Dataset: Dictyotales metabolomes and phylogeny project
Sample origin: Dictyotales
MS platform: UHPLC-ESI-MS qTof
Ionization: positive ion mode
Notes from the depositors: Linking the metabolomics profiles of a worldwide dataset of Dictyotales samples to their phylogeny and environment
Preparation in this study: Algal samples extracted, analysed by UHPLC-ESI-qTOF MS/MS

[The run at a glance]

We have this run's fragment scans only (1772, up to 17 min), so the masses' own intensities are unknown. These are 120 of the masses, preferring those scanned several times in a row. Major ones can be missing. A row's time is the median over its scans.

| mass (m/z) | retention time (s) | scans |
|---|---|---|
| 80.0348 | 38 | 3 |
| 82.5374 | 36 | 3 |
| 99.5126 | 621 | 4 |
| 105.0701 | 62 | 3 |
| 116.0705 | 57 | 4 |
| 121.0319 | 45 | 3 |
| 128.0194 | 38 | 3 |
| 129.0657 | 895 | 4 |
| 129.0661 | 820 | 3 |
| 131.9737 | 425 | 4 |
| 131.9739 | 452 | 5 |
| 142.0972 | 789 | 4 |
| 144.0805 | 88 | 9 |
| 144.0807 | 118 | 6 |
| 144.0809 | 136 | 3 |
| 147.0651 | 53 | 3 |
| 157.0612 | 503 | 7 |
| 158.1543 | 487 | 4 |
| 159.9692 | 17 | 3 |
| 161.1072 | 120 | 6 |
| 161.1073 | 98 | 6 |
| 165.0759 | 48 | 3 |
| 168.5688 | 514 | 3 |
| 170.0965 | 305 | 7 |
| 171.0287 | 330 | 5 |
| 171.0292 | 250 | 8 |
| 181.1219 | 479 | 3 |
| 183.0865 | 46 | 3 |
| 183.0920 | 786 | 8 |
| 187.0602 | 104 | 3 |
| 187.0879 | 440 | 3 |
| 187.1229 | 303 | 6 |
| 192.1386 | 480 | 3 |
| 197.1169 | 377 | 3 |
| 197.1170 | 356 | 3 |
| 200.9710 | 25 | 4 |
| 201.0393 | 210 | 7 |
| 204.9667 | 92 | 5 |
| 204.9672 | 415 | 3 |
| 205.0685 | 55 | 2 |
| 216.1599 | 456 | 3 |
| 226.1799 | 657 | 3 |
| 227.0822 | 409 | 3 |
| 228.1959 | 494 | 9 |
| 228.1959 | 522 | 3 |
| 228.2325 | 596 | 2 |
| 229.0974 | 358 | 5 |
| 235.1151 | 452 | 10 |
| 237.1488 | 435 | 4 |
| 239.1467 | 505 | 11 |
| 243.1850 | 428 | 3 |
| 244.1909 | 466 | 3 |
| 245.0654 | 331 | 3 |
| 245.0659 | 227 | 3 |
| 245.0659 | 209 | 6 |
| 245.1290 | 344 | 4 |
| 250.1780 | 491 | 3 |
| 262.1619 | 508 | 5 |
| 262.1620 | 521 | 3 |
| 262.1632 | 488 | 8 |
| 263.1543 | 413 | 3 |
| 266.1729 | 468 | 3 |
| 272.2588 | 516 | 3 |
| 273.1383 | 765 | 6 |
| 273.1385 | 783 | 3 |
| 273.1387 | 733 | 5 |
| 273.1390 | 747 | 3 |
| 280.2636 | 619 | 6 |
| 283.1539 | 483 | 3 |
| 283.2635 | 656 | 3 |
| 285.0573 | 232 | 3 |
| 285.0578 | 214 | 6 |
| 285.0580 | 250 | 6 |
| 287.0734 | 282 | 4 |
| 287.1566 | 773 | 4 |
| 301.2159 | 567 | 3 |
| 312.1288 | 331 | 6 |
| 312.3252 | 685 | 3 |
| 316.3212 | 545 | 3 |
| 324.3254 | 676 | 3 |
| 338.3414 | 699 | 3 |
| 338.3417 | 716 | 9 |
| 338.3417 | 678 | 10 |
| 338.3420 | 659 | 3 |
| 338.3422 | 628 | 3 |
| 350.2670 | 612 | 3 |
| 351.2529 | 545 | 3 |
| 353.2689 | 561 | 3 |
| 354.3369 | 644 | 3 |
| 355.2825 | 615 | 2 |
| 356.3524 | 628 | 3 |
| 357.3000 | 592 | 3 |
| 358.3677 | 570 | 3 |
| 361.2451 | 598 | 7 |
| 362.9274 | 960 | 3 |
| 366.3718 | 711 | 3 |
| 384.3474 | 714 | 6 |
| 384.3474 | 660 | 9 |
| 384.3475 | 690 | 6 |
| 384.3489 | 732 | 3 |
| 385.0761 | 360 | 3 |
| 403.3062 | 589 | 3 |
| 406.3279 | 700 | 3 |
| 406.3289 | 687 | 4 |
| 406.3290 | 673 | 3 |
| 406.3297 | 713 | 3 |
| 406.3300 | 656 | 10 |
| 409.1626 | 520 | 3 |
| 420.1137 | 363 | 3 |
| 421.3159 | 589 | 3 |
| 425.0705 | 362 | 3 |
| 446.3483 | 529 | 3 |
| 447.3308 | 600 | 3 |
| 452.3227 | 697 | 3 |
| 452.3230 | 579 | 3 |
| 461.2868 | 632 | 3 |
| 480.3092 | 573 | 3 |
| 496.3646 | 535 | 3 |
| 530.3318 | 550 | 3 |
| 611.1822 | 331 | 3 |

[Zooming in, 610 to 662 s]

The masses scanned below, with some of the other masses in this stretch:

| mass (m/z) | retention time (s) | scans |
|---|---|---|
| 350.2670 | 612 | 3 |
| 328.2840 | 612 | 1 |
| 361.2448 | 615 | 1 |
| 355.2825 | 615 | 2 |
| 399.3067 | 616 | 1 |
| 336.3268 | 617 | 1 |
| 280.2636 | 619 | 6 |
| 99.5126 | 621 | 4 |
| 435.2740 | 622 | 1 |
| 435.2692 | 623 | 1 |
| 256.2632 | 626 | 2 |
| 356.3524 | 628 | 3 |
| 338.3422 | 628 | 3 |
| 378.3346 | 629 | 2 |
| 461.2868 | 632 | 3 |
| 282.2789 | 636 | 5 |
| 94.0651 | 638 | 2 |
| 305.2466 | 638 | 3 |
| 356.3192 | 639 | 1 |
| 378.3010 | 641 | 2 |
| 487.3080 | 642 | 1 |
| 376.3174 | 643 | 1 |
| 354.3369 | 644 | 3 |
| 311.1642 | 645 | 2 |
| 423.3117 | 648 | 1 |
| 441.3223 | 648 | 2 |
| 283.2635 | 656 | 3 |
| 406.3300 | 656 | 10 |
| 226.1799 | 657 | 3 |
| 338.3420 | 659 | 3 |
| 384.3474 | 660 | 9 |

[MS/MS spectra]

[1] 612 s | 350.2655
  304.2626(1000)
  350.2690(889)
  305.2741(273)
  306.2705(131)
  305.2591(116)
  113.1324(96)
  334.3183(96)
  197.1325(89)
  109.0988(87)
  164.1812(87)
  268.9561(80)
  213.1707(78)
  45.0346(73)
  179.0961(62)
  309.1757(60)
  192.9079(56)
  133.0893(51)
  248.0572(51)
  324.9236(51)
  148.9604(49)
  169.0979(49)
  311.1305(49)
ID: The ion is C19H37NNaO3+. Another ion of the same compound would help confirm this. (p = 0.97).
Peak formulas, by exact mass: 350.2690 = C19H37NNaO3+ precursor; 304.2626 = C18H35NNaO+ (CH2O2 lost); 113.1324 = C8H17+

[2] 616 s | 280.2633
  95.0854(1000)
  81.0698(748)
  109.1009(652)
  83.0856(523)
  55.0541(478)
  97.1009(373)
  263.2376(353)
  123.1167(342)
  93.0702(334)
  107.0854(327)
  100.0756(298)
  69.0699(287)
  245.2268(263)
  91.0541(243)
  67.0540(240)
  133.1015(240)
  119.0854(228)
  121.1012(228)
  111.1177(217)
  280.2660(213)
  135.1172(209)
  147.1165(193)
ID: A weak lead: FA 18:2 amide, C18H33NO, [M+H]+. (p = 0.66).
Peak formulas, by exact mass: 280.2660 = C18H34NO+ precursor; 263.2376 = C18H31O+ (NH3 lost); 245.2268 = C18H29+ (H2O + NH3 lost); 147.1165 = C11H15+; 135.1172 = C10H15+ (C8H19NO lost); 133.1015 = C10H13+; 123.1167 = C9H15+ (C9H19NO lost); 121.1012 = C9H13+ (C9H21NO lost); 119.0854 = C9H11+; 111.1177 = C8H15+ (C10H19NO lost); 109.1009 = C8H13+ (C10H21NO lost); 107.0854 = C8H11+ (C10H23NO lost); 100.0756 = C5H10NO+ (C13H24 lost); 97.1009 = C7H13+ (C11H21NO lost); 95.0854 = C7H11+ (C11H23NO lost); 93.0702 = C7H9+ (C11H25NO lost); 91.0541 = C7H7+; 83.0856 = C6H11+ (C12H23NO lost); 81.0698 = C6H9+ (C12H25NO lost); 69.0699 = C5H9+; 67.0540 = C5H7+; 55.0541 = C4H7+

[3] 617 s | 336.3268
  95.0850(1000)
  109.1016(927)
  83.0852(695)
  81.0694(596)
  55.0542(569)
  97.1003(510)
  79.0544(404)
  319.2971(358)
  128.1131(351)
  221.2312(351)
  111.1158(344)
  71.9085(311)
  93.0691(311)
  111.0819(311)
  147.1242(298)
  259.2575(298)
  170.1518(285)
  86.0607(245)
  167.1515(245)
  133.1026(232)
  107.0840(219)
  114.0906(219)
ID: Tentative composition C22H42NO+. (p = 0.82).
Peak formulas, by exact mass: 114.0906 = C6H12NO+; 109.1016 = C8H13+; 97.1003 = C7H13+; 95.0850 = C7H11+; 93.0691 = C7H9+; 86.0607 = C4H8NO+; 83.0852 = C6H11+; 81.0694 = C6H9+; 79.0544 = C6H7+; 55.0542 = C4H7+

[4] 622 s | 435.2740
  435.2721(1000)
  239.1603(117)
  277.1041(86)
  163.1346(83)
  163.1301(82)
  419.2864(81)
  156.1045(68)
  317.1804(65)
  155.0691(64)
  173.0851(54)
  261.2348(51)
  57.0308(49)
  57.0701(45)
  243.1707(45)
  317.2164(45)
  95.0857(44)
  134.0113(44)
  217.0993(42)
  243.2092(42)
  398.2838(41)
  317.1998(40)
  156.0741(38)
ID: By mass alone: 95.0857 C7H11+, 57.0701 C4H9+.

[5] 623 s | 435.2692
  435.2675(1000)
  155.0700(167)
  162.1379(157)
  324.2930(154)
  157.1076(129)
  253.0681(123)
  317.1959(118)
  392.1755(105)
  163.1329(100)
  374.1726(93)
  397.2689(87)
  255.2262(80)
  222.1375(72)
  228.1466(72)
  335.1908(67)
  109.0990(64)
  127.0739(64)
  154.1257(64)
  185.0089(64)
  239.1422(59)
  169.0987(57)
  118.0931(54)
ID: By mass alone: 163.1329 C8H19O3+, 157.1076 C6H13N4O+.

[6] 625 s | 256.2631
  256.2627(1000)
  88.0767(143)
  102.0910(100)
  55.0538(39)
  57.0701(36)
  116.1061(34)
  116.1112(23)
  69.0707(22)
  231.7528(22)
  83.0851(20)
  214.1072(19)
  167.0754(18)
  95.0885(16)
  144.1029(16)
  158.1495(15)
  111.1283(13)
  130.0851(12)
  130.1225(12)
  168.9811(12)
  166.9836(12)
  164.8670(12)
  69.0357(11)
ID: Likely formula C16H33NO ([M+H]+, ion C16H34NO+). (p = 0.91).
Ranked candidates for C16H33NO [M+H]+: 0.26 Palmitamide, CCCCCCCCCCCCCCCC(N)=O; 0.74 other
Peak formulas, by exact mass: 256.2627 = C16H34NO+ precursor; 130.1225 = C7H16NO+ (C9H18 lost); 116.1061 = C6H14NO+ (C10H20 lost); 102.0910 = C5H12NO+ (C11H22 lost); 88.0767 = C4H10NO+ (C12H24 lost); 83.0851 = C6H11+ (C10H23NO lost); 69.0707 = C5H9+ (C11H25NO lost); 57.0701 = C4H9+ (C12H25NO lost); 55.0538 = C4H7+

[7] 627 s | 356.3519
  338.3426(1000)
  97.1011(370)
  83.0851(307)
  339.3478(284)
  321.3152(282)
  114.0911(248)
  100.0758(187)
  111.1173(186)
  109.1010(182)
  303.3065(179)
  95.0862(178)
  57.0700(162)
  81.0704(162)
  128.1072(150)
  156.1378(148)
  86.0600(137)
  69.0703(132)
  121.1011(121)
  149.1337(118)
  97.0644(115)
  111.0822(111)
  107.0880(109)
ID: Likely formula C22H45NO2 ([M+H]+, ion C22H46NO2+). (p = 0.87). Class: Fatty Acyls.
Peak formulas, by exact mass: 338.3426 = C22H44NO+ (H2O lost); 321.3152 = C22H41O+ (H2O + NH3 lost); 156.1378 = C9H18NO+; 128.1072 = C7H14NO+; 121.1011 = C9H13+; 114.0911 = C6H12NO+; 111.1173 = C8H15+; 109.1010 = C8H13+; 100.0758 = C5H10NO+; 97.1011 = C7H13+; 97.0644 = C6H9O+; 95.0862 = C7H11+; 86.0600 = C4H8NO+; 83.0851 = C6H11+; 81.0704 = C6H9+; 69.0703 = C5H9+; 57.0700 = C4H9+

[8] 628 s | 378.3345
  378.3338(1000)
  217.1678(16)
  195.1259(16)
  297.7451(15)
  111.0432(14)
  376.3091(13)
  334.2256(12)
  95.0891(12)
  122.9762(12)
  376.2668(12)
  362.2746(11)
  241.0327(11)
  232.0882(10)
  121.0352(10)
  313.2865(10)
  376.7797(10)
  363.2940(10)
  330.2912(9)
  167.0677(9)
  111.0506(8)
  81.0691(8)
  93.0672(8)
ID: Elutes with scan 7, and together they fit one molecule, C22H45NO2, as [M+H]+ there and [M+Na]+ here. So this ion is probably C22H45NNaO2+.

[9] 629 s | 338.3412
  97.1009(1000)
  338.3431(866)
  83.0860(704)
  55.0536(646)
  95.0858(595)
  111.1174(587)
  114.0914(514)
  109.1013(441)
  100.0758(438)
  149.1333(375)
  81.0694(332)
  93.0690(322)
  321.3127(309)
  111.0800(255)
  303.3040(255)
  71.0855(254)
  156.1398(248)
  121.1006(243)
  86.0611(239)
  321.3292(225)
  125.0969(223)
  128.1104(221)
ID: Appears at about the same time as scan 7, and together they fit one molecule, C22H45NO2, as [M+H]+ there and [M+H-H2O]+ here. From this scan alone: FA 22:1 amide, C22H43NO, [M+H]+ (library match).
Peak formulas, by exact mass: 338.3431 = C22H44NO+ precursor; 303.3040 = C22H39+ (H2O + NH3 lost); 149.1333 = C11H17+; 125.0969 = C8H13O+; 121.1006 = C9H13+; 114.0914 = C6H12NO+; 111.1174 = C8H15+; 111.0800 = C7H11O+; 109.1013 = C8H13+; 100.0758 = C5H10NO+; 97.1009 = C7H13+; 95.0858 = C7H11+; 93.0690 = C7H9+; 83.0860 = C6H11+; 81.0694 = C6H9+; 71.0855 = C5H11+; 55.0536 = C4H7+

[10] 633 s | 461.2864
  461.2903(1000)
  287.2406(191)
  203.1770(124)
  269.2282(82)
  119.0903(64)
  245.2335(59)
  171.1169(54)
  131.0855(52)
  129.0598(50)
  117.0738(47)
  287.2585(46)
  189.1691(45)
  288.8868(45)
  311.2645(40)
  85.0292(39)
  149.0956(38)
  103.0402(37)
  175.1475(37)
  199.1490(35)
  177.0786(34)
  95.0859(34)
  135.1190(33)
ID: Tentative composition C27H41O6+. This scan alone may not settle the call.

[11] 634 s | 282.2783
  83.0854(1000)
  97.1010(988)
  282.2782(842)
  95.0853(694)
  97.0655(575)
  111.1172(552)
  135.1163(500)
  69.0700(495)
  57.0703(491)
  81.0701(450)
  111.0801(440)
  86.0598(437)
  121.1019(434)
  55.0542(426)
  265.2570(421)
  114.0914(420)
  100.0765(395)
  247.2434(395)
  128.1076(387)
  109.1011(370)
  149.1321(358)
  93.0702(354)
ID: Likely formula C18H35NO ([M+H]+, ion C18H36NO+). (p = 0.70). Class: Fatty Acyls.
Peak formulas, by exact mass: 282.2782 = C18H36NO+ precursor; 247.2434 = C18H31+ (H2O + NH3 lost); 149.1321 = C11H17+; 135.1163 = C10H15+; 128.1076 = C7H14NO+ (C11H22 lost); 121.1019 = C9H13+; 114.0914 = C6H12NO+ (C12H24 lost); 111.1172 = C8H15+ (C10H21NO lost); 111.0801 = C7H11O+ (C11H25N lost); 109.1011 = C8H13+ (C10H23NO lost); 100.0765 = C5H10NO+ (C13H26 lost); 97.1010 = C7H13+ (C11H23NO lost); 97.0655 = C6H9O+ (C12H27N lost); 95.0853 = C7H11+ (C11H25NO lost); 93.0702 = C7H9+; 86.0598 = C4H8NO+ (C14H28 lost); 83.0854 = C6H11+ (C12H25NO lost); 81.0701 = C6H9+; 69.0700 = C5H9+; 57.0703 = C4H9+; 55.0542 = C4H7+

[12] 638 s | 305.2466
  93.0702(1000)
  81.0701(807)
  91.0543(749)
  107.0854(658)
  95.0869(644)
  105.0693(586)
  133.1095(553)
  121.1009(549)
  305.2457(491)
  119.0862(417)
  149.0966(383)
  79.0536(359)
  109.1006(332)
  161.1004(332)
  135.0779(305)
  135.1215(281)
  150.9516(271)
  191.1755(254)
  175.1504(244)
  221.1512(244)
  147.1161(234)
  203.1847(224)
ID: The ion is C20H33O2+.

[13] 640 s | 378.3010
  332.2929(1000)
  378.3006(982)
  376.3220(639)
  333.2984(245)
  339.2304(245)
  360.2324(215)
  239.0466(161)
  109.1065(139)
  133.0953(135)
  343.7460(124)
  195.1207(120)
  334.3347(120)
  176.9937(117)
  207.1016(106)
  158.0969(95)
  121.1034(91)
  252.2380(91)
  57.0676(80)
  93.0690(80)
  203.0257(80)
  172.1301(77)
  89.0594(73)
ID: The ion is C23H40NO3+. This scan alone may not settle the call.

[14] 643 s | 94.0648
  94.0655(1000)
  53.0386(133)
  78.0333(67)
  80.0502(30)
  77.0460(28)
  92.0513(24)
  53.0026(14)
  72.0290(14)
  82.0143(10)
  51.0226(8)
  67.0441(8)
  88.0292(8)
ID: The ion is C6H8N+. (p = 1.00).
Peak formulas, by exact mass: 94.0655 = C6H8N+ precursor; 80.0502 = C5H6N+ (CH2 lost); 78.0333 = C5H4N+ (CH4 lost); 53.0386 = C4H5+ (C2H3N lost); 51.0226 = C4H3+ (C2H5N lost)

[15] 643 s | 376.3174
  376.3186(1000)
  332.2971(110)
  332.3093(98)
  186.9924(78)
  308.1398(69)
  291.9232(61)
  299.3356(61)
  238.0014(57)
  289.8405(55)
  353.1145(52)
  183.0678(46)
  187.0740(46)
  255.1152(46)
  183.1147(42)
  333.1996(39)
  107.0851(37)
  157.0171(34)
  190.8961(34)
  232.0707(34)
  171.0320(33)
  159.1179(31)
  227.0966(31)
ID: Tentative composition C22H43NNaO2+. Another ion of the same compound would help confirm this.

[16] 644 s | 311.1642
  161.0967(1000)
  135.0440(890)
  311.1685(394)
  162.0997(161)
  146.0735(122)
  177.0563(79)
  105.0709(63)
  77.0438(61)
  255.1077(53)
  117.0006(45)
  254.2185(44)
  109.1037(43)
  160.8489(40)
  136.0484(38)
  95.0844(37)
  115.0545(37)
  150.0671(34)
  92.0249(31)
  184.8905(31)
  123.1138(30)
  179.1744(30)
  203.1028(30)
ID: C20H22O3, seen as [M+H]+; assigned to Avobenzone, COc1ccc(C(=O)CC(=O)c2ccc(C(C)(C)C)cc2)cc1. (p = 0.94). Class: Linear 1,3-diarylpropanoids.
Ranked candidates for C20H22O3 [M+H]+: 0.94 Avobenzone, COc1ccc(C(=O)CC(=O)c2ccc(C(C)(C)C)cc2)cc1; 0.06 other
Peak formulas, by exact mass: 161.0967 = C11H13O+ (piece *C(=O)c1ccc(C(C)(C)C)cc1); 146.0735 = C10H10O+•; 135.0440 = C8H7O2+ methylenedioxybenzyl or methoxybenzoyl; 105.0709 = C8H9+

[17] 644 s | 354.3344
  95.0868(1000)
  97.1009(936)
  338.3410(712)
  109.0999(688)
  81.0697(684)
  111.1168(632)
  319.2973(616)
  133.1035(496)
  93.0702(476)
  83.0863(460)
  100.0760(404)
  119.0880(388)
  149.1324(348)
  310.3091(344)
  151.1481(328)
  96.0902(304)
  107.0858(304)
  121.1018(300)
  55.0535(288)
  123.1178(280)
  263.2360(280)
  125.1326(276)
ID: The ion is C22H44NO2+. This scan alone may not settle the call.

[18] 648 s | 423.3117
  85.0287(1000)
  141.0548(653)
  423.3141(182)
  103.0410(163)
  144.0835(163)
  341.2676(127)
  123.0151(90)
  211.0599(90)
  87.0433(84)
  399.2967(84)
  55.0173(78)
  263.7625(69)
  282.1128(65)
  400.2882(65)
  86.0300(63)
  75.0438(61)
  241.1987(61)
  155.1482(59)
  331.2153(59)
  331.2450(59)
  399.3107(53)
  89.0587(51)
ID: By mass alone: 141.0548 C7H9O3+, 87.0433 C4H7O2+, 85.0287 C4H5O2+, 75.0438 C3H7O2+, 55.0173 C3H3O+.

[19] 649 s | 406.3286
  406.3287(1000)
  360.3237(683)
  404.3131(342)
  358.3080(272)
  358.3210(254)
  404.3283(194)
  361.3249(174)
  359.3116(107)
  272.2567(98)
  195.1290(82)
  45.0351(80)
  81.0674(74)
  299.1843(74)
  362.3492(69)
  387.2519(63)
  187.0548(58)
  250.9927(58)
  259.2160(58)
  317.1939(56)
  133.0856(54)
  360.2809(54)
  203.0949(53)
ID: Precursor loses CH2O2 to 360.3237.

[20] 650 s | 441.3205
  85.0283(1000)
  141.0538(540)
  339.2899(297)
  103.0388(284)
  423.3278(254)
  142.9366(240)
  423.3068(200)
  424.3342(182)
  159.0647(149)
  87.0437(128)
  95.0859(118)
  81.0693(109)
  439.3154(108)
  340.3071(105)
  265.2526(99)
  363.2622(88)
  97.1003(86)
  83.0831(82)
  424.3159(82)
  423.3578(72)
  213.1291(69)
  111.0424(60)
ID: Tentative composition C25H45O6+. The call may need more than this one scan. (p = 0.65).
Ranked candidates for C25H44O6 [M+H]+: 0.25 CCCCCCCCCc1ccc(OCCOCCOCCOCCOCCO)cc1; 0.75 other
Peak formulas, by exact mass: 339.2899 = C21H39O3+ (C4H6O3 lost); 265.2526 = C18H33O+ (C7H12O5 lost); 159.0647 = C7H11O4+; 141.0538 = C7H9O3+; 103.0388 = C4H7O3+; 97.1003 = C7H13+; 95.0859 = C7H11+; 87.0437 = C4H7O2+; 85.0283 = C4H5O2+; 81.0693 = C6H9+

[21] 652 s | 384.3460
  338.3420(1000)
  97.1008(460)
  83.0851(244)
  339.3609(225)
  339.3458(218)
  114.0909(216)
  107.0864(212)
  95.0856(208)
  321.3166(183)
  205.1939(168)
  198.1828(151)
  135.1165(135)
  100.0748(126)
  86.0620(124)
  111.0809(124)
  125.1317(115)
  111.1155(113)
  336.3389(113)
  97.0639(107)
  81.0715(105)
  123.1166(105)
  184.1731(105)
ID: Likely formula C23H45NO3 ([M+H]+, ion C23H46NO3+). (p = 0.91).
Ranked candidates for C23H45NO3 [M+H]+: 0.09 23-amino-23-oxotricosanoic acid, NC(=O)CCCCCCCCCCCCCCCCCCCCCC(=O)O; 0.05 2-amino-8-oxotricosanoic acid, CCCCCCCCCCCCCCCC(=O)CCCCCC(N)C(=O)O; 0.86 other
Peak formulas, by exact mass: 338.3420 = C22H44NO+ (CH2O2 lost); 321.3166 = C22H41O+ (CH5NO2 lost); 135.1165 = C10H15+; 125.1317 = C9H17+; 123.1166 = C9H15+; 114.0909 = C6H12NO+; 111.0809 = C7H11O+; 107.0864 = C8H11+; 100.0748 = C5H10NO+; 97.1008 = C7H13+; 97.0639 = C6H9O+; 95.0856 = C7H11+; 83.0851 = C6H11+

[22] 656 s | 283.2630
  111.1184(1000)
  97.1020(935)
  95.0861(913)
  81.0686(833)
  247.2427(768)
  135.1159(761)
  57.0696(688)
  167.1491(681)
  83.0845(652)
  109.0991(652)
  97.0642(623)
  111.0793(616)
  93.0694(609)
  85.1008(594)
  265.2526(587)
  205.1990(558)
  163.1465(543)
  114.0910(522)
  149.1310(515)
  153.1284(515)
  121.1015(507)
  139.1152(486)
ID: The ion is C18H35O2+. This scan alone may not settle the call.

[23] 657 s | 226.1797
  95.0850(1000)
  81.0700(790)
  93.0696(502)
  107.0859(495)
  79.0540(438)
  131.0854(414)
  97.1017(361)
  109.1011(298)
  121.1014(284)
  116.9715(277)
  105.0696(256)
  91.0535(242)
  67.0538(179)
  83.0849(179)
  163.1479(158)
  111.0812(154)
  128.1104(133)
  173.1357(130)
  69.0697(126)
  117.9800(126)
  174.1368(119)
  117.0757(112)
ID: The ion is C13H24NO2+. (p = 1.00).
Peak formulas, by exact mass: 163.1479 = C12H19+ (CH5NO2 lost); 131.0854 = C10H11+; 121.1014 = C9H13+ (C4H11NO2 lost); 111.0812 = C7H11O+ (C6H13NO lost); 109.1011 = C8H13+ (C5H11NO2 lost); 107.0859 = C8H11+ (C5H13NO2 lost); 105.0696 = C8H9+; 97.1017 = C7H13+ (C6H11NO2 lost); 95.0850 = C7H11+ (C6H13NO2 lost); 93.0696 = C7H9+ (C6H15NO2 lost); 91.0535 = C7H7+; 83.0849 = C6H11+ (C7H13NO2 lost); 81.0700 = C6H9+ (C7H15NO2 lost); 79.0540 = C6H7+ (C7H17NO2 lost); 69.0697 = C5H9+ (C8H15NO2 lost); 67.0538 = C5H7+ (C8H17NO2 lost)

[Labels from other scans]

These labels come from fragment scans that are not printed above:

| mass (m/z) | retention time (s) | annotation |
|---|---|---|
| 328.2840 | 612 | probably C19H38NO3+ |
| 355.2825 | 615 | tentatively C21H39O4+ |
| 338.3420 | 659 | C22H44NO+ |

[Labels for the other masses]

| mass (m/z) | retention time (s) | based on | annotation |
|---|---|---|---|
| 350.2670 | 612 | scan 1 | probably C19H37NNaO3+ |
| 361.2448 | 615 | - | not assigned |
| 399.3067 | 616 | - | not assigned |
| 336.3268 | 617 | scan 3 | tentatively C22H42NO+ |
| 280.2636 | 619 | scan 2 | tentatively FA 18:2 amide, C18H33NO [M+H]+ |
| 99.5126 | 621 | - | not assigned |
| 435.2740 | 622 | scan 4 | not assigned |
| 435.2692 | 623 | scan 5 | not assigned |
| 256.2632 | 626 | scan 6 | probably C16H33NO [M+H]+ |
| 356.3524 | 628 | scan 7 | probably C22H45NO2 [M+H]+ |
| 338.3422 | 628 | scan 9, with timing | putatively FA 22:1 amide, C22H43NO [M+H]+, usually a lab contaminant, though it may just be [M+H-H2O]+ of the molecule that gives 356.3524 (C22H45NO2) |
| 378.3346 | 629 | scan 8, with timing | probably [M+Na]+ of the molecule that gives 356.3524 (C22H45NO2) |
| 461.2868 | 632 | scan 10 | tentatively C27H41O6+ |
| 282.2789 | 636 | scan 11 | probably C18H35NO [M+H]+ |
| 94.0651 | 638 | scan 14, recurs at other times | C6H8N+ (perhaps background, or a peak's tail) |
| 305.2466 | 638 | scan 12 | probably C20H33O2+ |
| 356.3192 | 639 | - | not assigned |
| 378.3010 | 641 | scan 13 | probably C23H40NO3+ |
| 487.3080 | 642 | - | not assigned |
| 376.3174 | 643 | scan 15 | tentatively C22H43NNaO2+ |
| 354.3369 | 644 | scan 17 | probably C22H44NO2+ |
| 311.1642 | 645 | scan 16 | Avobenzone, C20H22O3 [M+H]+ |
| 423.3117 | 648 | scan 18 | not assigned |
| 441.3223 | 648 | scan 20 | tentatively C25H45O6+ |
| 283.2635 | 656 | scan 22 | probably C18H35O2+ |
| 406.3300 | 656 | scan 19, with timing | probably [M+Na]+ of the molecule that gives 384.3474 (C23H45NO3) |
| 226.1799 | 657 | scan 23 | C13H24NO2+ |
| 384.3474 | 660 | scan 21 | probably C23H45NO3 [M+H]+ |

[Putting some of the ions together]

- At 628 s, 2 masses probably come from one molecule, C22H45NO2: 356.3524 [M+H]+ and 378.3346 [M+Na]+.
- At 660 s, 2 masses probably come from one molecule, C23H45NO3: 384.3474 [M+H]+ and 406.3300 [M+Na]+.